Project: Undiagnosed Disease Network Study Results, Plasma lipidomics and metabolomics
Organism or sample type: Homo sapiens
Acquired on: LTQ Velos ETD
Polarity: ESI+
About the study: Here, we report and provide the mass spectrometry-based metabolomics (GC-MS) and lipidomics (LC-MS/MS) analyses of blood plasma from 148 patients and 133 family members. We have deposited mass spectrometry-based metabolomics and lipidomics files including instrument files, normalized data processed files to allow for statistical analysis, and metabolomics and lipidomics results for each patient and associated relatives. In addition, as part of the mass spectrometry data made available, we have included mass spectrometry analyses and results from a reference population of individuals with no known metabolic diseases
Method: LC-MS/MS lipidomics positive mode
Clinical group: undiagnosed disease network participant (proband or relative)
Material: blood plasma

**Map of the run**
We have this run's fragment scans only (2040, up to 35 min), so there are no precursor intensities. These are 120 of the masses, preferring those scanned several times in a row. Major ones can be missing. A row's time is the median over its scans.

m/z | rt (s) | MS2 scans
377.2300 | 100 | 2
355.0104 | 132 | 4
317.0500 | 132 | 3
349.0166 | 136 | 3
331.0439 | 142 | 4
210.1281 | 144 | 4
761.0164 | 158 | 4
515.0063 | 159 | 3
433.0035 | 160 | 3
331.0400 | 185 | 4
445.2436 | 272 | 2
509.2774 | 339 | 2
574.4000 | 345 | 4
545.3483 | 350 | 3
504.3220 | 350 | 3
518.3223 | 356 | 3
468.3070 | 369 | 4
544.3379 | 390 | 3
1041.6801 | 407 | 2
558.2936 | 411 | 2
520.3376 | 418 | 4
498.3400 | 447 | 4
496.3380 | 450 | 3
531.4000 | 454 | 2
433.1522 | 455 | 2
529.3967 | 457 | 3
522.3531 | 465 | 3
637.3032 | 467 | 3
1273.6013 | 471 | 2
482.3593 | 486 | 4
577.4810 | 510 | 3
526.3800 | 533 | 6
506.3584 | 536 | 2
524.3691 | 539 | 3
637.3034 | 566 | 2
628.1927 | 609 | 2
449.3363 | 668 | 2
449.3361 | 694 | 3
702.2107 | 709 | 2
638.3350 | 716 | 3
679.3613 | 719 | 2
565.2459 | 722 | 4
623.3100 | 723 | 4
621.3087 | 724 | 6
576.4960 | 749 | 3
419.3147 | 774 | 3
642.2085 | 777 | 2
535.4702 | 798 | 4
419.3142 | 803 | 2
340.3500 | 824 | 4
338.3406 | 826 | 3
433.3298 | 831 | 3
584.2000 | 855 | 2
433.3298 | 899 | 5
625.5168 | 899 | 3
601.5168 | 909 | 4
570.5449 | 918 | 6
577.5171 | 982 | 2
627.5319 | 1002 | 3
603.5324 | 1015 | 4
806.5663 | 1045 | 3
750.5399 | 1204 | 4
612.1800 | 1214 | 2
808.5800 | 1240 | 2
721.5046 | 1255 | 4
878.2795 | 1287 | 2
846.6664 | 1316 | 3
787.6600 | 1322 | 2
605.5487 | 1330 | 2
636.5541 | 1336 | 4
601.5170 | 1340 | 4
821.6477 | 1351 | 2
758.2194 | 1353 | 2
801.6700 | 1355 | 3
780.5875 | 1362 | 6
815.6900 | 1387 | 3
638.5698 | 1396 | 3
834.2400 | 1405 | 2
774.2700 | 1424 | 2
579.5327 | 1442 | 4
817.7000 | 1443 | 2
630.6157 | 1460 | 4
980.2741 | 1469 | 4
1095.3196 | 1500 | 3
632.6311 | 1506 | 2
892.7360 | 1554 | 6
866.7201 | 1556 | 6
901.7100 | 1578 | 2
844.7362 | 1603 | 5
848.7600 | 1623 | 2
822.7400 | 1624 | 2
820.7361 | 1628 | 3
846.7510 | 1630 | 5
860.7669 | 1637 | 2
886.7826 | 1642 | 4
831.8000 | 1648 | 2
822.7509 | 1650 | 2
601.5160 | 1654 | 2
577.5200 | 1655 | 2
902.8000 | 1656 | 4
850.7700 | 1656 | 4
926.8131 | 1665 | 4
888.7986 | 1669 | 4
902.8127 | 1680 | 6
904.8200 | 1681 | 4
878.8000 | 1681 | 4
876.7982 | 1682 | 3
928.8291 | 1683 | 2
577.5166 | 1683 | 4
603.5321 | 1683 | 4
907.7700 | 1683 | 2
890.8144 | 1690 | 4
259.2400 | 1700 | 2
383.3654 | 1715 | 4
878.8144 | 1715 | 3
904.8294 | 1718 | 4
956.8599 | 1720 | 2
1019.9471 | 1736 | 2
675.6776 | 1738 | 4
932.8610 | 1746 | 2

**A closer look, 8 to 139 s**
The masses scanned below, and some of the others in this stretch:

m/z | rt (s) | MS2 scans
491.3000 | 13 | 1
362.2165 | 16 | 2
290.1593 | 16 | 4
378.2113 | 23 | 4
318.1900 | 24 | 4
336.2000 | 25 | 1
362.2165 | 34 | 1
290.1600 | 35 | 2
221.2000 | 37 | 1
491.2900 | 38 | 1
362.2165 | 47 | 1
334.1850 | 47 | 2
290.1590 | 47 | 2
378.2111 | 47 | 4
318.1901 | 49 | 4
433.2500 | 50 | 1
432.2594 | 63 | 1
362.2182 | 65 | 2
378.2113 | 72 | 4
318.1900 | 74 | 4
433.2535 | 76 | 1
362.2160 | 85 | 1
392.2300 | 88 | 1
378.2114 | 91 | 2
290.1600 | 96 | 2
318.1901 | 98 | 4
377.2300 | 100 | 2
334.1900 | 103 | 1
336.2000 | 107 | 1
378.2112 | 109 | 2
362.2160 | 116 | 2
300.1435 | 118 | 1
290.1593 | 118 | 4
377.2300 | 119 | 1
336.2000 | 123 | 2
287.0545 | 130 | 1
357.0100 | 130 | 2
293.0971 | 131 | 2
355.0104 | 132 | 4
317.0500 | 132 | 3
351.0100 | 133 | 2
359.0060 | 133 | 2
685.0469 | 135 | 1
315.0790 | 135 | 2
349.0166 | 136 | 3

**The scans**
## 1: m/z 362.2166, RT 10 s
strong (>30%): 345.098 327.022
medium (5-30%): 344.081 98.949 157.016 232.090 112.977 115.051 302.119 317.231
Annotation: Ion formula probably C17H32NO7+. This scan alone may not settle the call. Much of the strong signal is not assigned to this ion.

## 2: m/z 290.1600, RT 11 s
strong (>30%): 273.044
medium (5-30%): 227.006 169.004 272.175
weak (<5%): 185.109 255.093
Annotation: The ion is C13H24NO6+. This scan alone may not settle the call. Much of the strong signal is not assigned to this ion.

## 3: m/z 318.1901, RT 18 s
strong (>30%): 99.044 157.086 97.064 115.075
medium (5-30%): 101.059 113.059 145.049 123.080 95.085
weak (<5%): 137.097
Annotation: Likely formula C15H24O6 ([M+NH4]+, ion C15H28NO6+). Estimated probability 0.87.
Assigned peaks:
- 95.085 C7H11+
- 97.064 C6H9O+
- 99.044 C5H7O2+
- 101.059 C5H9O2+
- 113.059 C6H9O2+
- 115.075 C6H11O2+
- 123.080 C8H11O+
- 137.097 C9H13O+
- 145.049 C6H9O4+
- 157.086 C8H13O3+
Possible structures for C15H24O6 [M+NH4]+ (probability):
- 0.11 CC=COC1C(C2COC(C)(C)O2)OC2OC(C)(C)OC21
- 0.89 something else

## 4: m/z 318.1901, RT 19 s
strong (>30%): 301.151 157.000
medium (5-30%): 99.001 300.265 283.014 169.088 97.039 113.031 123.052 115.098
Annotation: The ion is C15H28NO6+. This scan alone may not settle the call.

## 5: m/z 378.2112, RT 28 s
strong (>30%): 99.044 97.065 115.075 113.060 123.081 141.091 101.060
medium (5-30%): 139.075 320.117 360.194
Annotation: Candidate ion formulas, none certain: C17H32NO8+ 0.53. The first would be C17H28O8 as [M+NH4]+. Under C17H32NO8+: peaks explained: 141.091 C8H13O2+, 139.075 C8H11O2+, 123.081 C8H11O+, 115.075 C6H11O2+, 113.060 C6H9O2+, 101.060 C5H9O2+, 99.044 C5H7O2+, 97.065 C6H9O+.

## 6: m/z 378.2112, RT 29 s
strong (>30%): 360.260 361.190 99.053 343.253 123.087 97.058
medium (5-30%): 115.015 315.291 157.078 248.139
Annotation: No annotation.

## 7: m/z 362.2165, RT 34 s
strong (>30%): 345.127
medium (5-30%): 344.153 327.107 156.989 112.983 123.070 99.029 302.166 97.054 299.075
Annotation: Ion formula probably C17H32NO7+. This scan alone may not settle the call. Much of the strong signal is not assigned to this ion.

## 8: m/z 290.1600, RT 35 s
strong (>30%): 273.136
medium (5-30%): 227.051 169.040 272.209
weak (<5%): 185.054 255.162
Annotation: The ion is C13H24NO6+. This scan alone may not settle the call.

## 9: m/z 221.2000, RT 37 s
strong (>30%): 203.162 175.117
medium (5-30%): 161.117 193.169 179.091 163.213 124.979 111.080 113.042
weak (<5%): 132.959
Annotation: Mass differences fit C2H4 to 193.169.

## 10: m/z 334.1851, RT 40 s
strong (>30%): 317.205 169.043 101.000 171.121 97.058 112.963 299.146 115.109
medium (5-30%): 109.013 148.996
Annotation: Ion formula probably C15H28NO7+. This scan alone may not settle the call. Much of the strong signal is not assigned to this ion.

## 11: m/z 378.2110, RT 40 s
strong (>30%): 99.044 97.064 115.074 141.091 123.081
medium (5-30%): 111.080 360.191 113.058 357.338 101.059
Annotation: Ion formula probably C17H32NO8+. The call may need more than this one scan. Estimated probability 0.57.
Assigned peaks:
- 97.064 C6H9O+
- 99.044 C5H7O2+
- 101.059 C5H9O2+
- 111.080 C7H11O+
- 115.074 C6H11O2+
- 123.081 C8H11O+
- 141.091 C8H13O2+

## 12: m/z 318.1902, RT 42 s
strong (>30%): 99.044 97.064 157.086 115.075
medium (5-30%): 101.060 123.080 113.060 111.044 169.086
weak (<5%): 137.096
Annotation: Likely formula C15H24O6 ([M+NH4]+, ion C15H28NO6+). Estimated probability 0.88.
Assigned peaks:
- 97.064 C6H9O+
- 99.044 C5H7O2+
- 101.060 C5H9O2+
- 111.044 C6H7O2+
- 113.060 C6H9O2+
- 115.075 C6H11O2+
- 123.080 C8H11O+
- 137.096 C9H13O+
- 157.086 C8H13O3+
- 169.086 C9H13O3+
Possible structures for C15H24O6 [M+NH4]+ (probability):
- 0.11 CC=COC1C(C2COC(C)(C)O2)OC2OC(C)(C)OC21
- 0.89 something else

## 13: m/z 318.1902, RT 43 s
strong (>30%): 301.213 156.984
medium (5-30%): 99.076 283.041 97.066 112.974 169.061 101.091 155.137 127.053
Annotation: The ion is C15H28NO6+. This scan alone may not settle the call. Much of the strong signal is not assigned to this ion.

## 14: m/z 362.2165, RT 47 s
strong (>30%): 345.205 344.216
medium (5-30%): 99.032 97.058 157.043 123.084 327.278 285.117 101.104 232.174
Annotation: The ion is C17H32NO7+. This scan alone may not settle the call. Much of the strong signal is not assigned to this ion.

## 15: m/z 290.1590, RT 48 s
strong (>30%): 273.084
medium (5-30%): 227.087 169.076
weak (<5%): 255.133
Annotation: The ion is C13H24NO6+. This scan alone may not settle the call. Much of the strong signal is not assigned to this ion.

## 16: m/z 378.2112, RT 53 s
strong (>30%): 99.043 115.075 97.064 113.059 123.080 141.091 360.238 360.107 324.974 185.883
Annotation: Ion formula probably C17H32NO8+. The call may need more than this one scan. Estimated probability 0.55.
Assigned peaks:
- 97.064 C6H9O+
- 99.043 C5H7O2+
- 113.059 C6H9O2+
- 115.075 C6H11O2+
- 123.080 C8H11O+
- 141.091 C8H13O2+

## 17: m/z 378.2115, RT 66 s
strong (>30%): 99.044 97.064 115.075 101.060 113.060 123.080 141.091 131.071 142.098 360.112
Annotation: Ion formula probably C17H32NO8+. The call may need more than this one scan. Estimated probability 0.52.
Assigned peaks:
- 97.064 C6H9O+
- 99.044 C5H7O2+
- 101.060 C5H9O2+
- 113.060 C6H9O2+
- 115.075 C6H11O2+
- 123.080 C8H11O+
- 131.071 C6H11O3+
- 141.091 C8H13O2+

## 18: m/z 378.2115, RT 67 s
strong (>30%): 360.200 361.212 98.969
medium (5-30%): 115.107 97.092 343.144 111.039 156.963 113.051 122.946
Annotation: Ion formula probably C17H32NO8+. This scan alone may not settle the call. Much of the strong signal is not assigned to this ion.

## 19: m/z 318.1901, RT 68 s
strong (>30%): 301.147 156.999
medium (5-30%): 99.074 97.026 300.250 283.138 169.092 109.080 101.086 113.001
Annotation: The ion is C15H28NO6+. This scan alone may not settle the call. Much of the strong signal is not assigned to this ion.

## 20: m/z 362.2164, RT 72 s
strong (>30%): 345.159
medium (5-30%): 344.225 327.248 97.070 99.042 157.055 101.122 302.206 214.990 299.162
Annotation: The ion is C17H32NO7+. This scan alone may not settle the call. Much of the strong signal is not assigned to this ion.

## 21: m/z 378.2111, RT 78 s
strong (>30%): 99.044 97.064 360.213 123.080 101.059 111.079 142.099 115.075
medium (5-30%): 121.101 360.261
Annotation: Ion formula probably C17H32NO8+. This scan alone may not settle the call. Estimated probability 0.77.
Assigned peaks:
- 97.064 C6H9O+
- 99.044 C5H7O2+
- 101.059 C5H9O2+
- 115.075 C6H11O2+
- 121.101 C9H13+
- 123.080 C8H11O+

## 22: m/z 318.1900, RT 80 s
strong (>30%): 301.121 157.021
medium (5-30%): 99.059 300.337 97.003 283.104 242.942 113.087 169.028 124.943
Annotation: The ion is C15H28NO6+. This scan alone may not settle the call. Much of the strong signal is not assigned to this ion.

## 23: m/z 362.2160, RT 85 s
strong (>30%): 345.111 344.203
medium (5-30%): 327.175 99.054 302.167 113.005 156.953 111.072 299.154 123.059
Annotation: The ion is C17H32NO7+. This scan alone may not settle the call. Much of the strong signal is not assigned to this ion.

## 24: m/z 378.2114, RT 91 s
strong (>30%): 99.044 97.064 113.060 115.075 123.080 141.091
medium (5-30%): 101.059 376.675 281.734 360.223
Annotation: Candidate ion formulas, none certain: C17H32NO8+ 0.73. The first would be C17H28O8 as [M+NH4]+. Under C17H32NO8+: peaks explained: 141.091 C8H13O2+, 123.080 C8H11O+, 115.075 C6H11O2+, 113.060 C6H9O2+, 101.059 C5H9O2+, 99.044 C5H7O2+, 97.064 C6H9O+.

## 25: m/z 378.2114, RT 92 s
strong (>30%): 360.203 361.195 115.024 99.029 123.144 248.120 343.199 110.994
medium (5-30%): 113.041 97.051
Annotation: Mass differences fit H2O to 360.203. Small ions: 97.051 C3H5N4+.

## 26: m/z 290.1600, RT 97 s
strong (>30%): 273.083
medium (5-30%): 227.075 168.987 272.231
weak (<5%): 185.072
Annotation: The ion is C13H24NO6+. This scan alone may not settle the call. Much of the strong signal is not assigned to this ion.

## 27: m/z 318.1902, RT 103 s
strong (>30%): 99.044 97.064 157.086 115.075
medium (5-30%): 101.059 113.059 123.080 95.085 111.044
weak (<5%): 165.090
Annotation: Likely formula C15H24O6 ([M+NH4]+, ion C15H28NO6+). Estimated probability 0.87.
Assigned peaks:
- 95.085 C7H11+
- 97.064 C6H9O+
- 99.044 C5H7O2+
- 101.059 C5H9O2+
- 111.044 C6H7O2+
- 113.059 C6H9O2+
- 115.075 C6H11O2+
- 123.080 C8H11O+
- 157.086 C8H13O3+
Possible structures for C15H24O6 [M+NH4]+ (probability):
- 0.11 CC=COC1C(C2COC(C)(C)O2)OC2OC(C)(C)OC21
- 0.89 something else

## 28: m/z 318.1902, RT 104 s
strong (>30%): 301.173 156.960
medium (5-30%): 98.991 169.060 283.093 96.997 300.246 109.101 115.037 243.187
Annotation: The ion is C15H28NO6+. This scan alone may not settle the call. Much of the strong signal is not assigned to this ion.

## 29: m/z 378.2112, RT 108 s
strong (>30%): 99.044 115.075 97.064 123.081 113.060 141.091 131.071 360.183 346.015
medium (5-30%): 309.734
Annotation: Ion formula probably C17H32NO8+. The call may need more than this one scan. Estimated probability 0.58.
Assigned peaks:
- 97.064 C6H9O+
- 99.044 C5H7O2+
- 113.060 C6H9O2+
- 115.075 C6H11O2+
- 123.081 C8H11O+
- 131.071 C6H11O3+
- 141.091 C8H13O2+

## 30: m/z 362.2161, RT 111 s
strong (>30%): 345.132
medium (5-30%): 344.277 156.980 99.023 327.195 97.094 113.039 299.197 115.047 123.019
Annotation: The ion is C17H32NO7+. This scan alone may not settle the call. Much of the strong signal is not assigned to this ion.

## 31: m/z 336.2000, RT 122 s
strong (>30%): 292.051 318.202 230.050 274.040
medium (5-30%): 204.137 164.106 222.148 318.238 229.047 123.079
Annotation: Ion formula probably C15H30NO7+. Another ion of the same compound would help confirm this.

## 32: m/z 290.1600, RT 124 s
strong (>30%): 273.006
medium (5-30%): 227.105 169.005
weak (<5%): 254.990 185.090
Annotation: The ion is C13H24NO6+. This scan alone may not settle the call. Much of the strong signal is not assigned to this ion.

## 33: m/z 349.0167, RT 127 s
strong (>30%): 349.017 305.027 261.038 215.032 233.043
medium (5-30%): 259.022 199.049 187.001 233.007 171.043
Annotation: Candidate ion formulas, none certain: C9H10N4O9P+ 0.20. Mass differences fit CO2 to 305.027.

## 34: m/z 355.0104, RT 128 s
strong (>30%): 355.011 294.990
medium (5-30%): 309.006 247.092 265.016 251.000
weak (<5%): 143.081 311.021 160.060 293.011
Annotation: Mass differences fit CH2O2 to 309.006, C2H4O2 to 294.990. Small ions: 143.081 C6H11N2O2+.

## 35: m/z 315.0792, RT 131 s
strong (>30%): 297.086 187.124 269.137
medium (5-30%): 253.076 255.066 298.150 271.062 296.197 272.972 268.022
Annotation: The ion is C10H16N2NaO8+. Another ion of the same compound would help confirm this. Much of the strong signal is not assigned to this ion.

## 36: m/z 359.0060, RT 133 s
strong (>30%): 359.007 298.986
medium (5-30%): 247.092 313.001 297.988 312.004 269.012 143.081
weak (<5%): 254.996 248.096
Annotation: Mass differences fit CH2O2 to 313.001, C2H4O2 to 298.986. Small ions: 143.081 C6H11N2O2+.

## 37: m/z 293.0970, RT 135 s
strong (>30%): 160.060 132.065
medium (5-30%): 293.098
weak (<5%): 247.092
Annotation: EDTA, O=C(O)CN(CCN(CC(=O)O)CC(=O)O)CC(=O)O; C10H16N2O8, [M+H]+. No standard was run. Estimated probability 0.94. Likely class: Carboxylic acids and derivatives.
Assigned peaks:
- 132.065 C5H10NO3+
- 160.060 C6H10NO4+ from *CCN(CC(=O)O)CC(=O)O
- 247.092 C9H15N2O6+
- 293.098 C10H17N2O8+ precursor
Possible structures for C10H16N2O8 [M+H]+ (probability):
- 0.94 EDTA, O=C(O)CN(CCN(CC(=O)O)CC(=O)O)CC(=O)O
- 0.06 something else

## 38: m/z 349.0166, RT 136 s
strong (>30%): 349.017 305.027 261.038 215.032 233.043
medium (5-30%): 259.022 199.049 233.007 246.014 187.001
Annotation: Candidate ion formulas, none certain: C9H10N4O9P+ 0.20. Mass differences fit CO2 to 305.027.

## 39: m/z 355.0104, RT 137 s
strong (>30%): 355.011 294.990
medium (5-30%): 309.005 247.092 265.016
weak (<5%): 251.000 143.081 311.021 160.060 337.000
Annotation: Mass differences fit CO2 to 311.021, CH2O2 to 309.005, C2H4O2 to 294.990. Small ions: 143.081 C6H11N2O2+.

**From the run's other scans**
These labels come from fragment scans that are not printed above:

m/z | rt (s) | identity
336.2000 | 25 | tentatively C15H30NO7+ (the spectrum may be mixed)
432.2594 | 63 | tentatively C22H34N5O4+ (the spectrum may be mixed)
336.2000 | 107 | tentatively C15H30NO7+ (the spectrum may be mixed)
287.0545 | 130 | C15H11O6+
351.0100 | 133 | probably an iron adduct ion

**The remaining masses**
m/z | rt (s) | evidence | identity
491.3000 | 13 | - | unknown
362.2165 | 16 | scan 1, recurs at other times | tentatively C17H32NO7+ (the spectrum may be mixed) (perhaps background, or a peak's tail)
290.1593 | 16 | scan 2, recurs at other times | probably C13H24NO6+ (the spectrum may be mixed) (perhaps background, or a peak's tail)
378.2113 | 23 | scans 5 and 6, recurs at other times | unknown (perhaps background, or a peak's tail)
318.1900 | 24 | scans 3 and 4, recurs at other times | probably C15H24O6 [M+NH4]+ (perhaps background, or a peak's tail)
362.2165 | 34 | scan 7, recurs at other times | tentatively C17H32NO7+ (the spectrum may be mixed) (perhaps background, or a peak's tail)
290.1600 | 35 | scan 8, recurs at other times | probably C13H24NO6+ (perhaps background, or a peak's tail)
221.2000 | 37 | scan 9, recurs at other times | unknown (perhaps background, or a peak's tail)
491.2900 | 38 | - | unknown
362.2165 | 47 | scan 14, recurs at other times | probably C17H32NO7+ (the spectrum may be mixed) (perhaps background, or a peak's tail)
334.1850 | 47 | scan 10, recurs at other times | tentatively C15H28NO7+ (the spectrum may be mixed) (perhaps background, or a peak's tail)
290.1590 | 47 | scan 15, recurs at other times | probably C13H24NO6+ (the spectrum may be mixed) (perhaps background, or a peak's tail)
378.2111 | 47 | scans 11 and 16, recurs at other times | tentatively C17H32NO8+ (perhaps background, or a peak's tail)
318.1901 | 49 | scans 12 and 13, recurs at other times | probably C15H24O6 [M+NH4]+ (perhaps background, or a peak's tail)
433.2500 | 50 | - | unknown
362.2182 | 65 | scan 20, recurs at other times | probably C17H32NO7+ (the spectrum may be mixed) (perhaps background, or a peak's tail)
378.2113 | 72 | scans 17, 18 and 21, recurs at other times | tentatively C17H32NO8+ (perhaps background, or a peak's tail)
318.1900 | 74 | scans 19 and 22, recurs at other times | probably C15H28NO6+ (the spectrum may be mixed) (perhaps background, or a peak's tail)
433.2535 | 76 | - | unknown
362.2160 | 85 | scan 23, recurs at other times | probably C17H32NO7+ (the spectrum may be mixed) (perhaps background, or a peak's tail)
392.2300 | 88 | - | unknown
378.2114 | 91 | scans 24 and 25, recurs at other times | unknown (perhaps background, or a peak's tail)
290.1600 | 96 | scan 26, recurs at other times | probably C13H24NO6+ (the spectrum may be mixed) (perhaps background, or a peak's tail)
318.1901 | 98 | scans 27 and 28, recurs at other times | probably C15H24O6 [M+NH4]+ (perhaps background, or a peak's tail)
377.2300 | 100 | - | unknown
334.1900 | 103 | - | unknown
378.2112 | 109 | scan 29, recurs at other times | tentatively C17H32NO8+ (perhaps background, or a peak's tail)
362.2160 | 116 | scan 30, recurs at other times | probably C17H32NO7+ (the spectrum may be mixed) (perhaps background, or a peak's tail)
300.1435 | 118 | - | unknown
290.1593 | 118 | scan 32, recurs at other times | probably C13H24NO6+ (the spectrum may be mixed) (perhaps background, or a peak's tail)
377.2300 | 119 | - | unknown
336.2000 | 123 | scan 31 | tentatively C15H30NO7+
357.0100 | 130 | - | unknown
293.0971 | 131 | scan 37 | EDTA, C10H16N2O8 [M+H]+, usually a lab contaminant
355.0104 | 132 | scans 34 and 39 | unknown
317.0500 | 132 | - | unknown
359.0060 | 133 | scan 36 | unknown
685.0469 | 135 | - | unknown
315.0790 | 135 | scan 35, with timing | probably [M+Na]+ of the molecule that gives 293.0971 (EDTA), usually a lab contaminant
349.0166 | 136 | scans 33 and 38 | unknown

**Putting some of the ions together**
- At 131 s, 2 masses probably come from one molecule, EDTA (C10H16N2O8), usually a lab contaminant: 293.0971 [M+H]+ and 315.0790 [M+Na]+.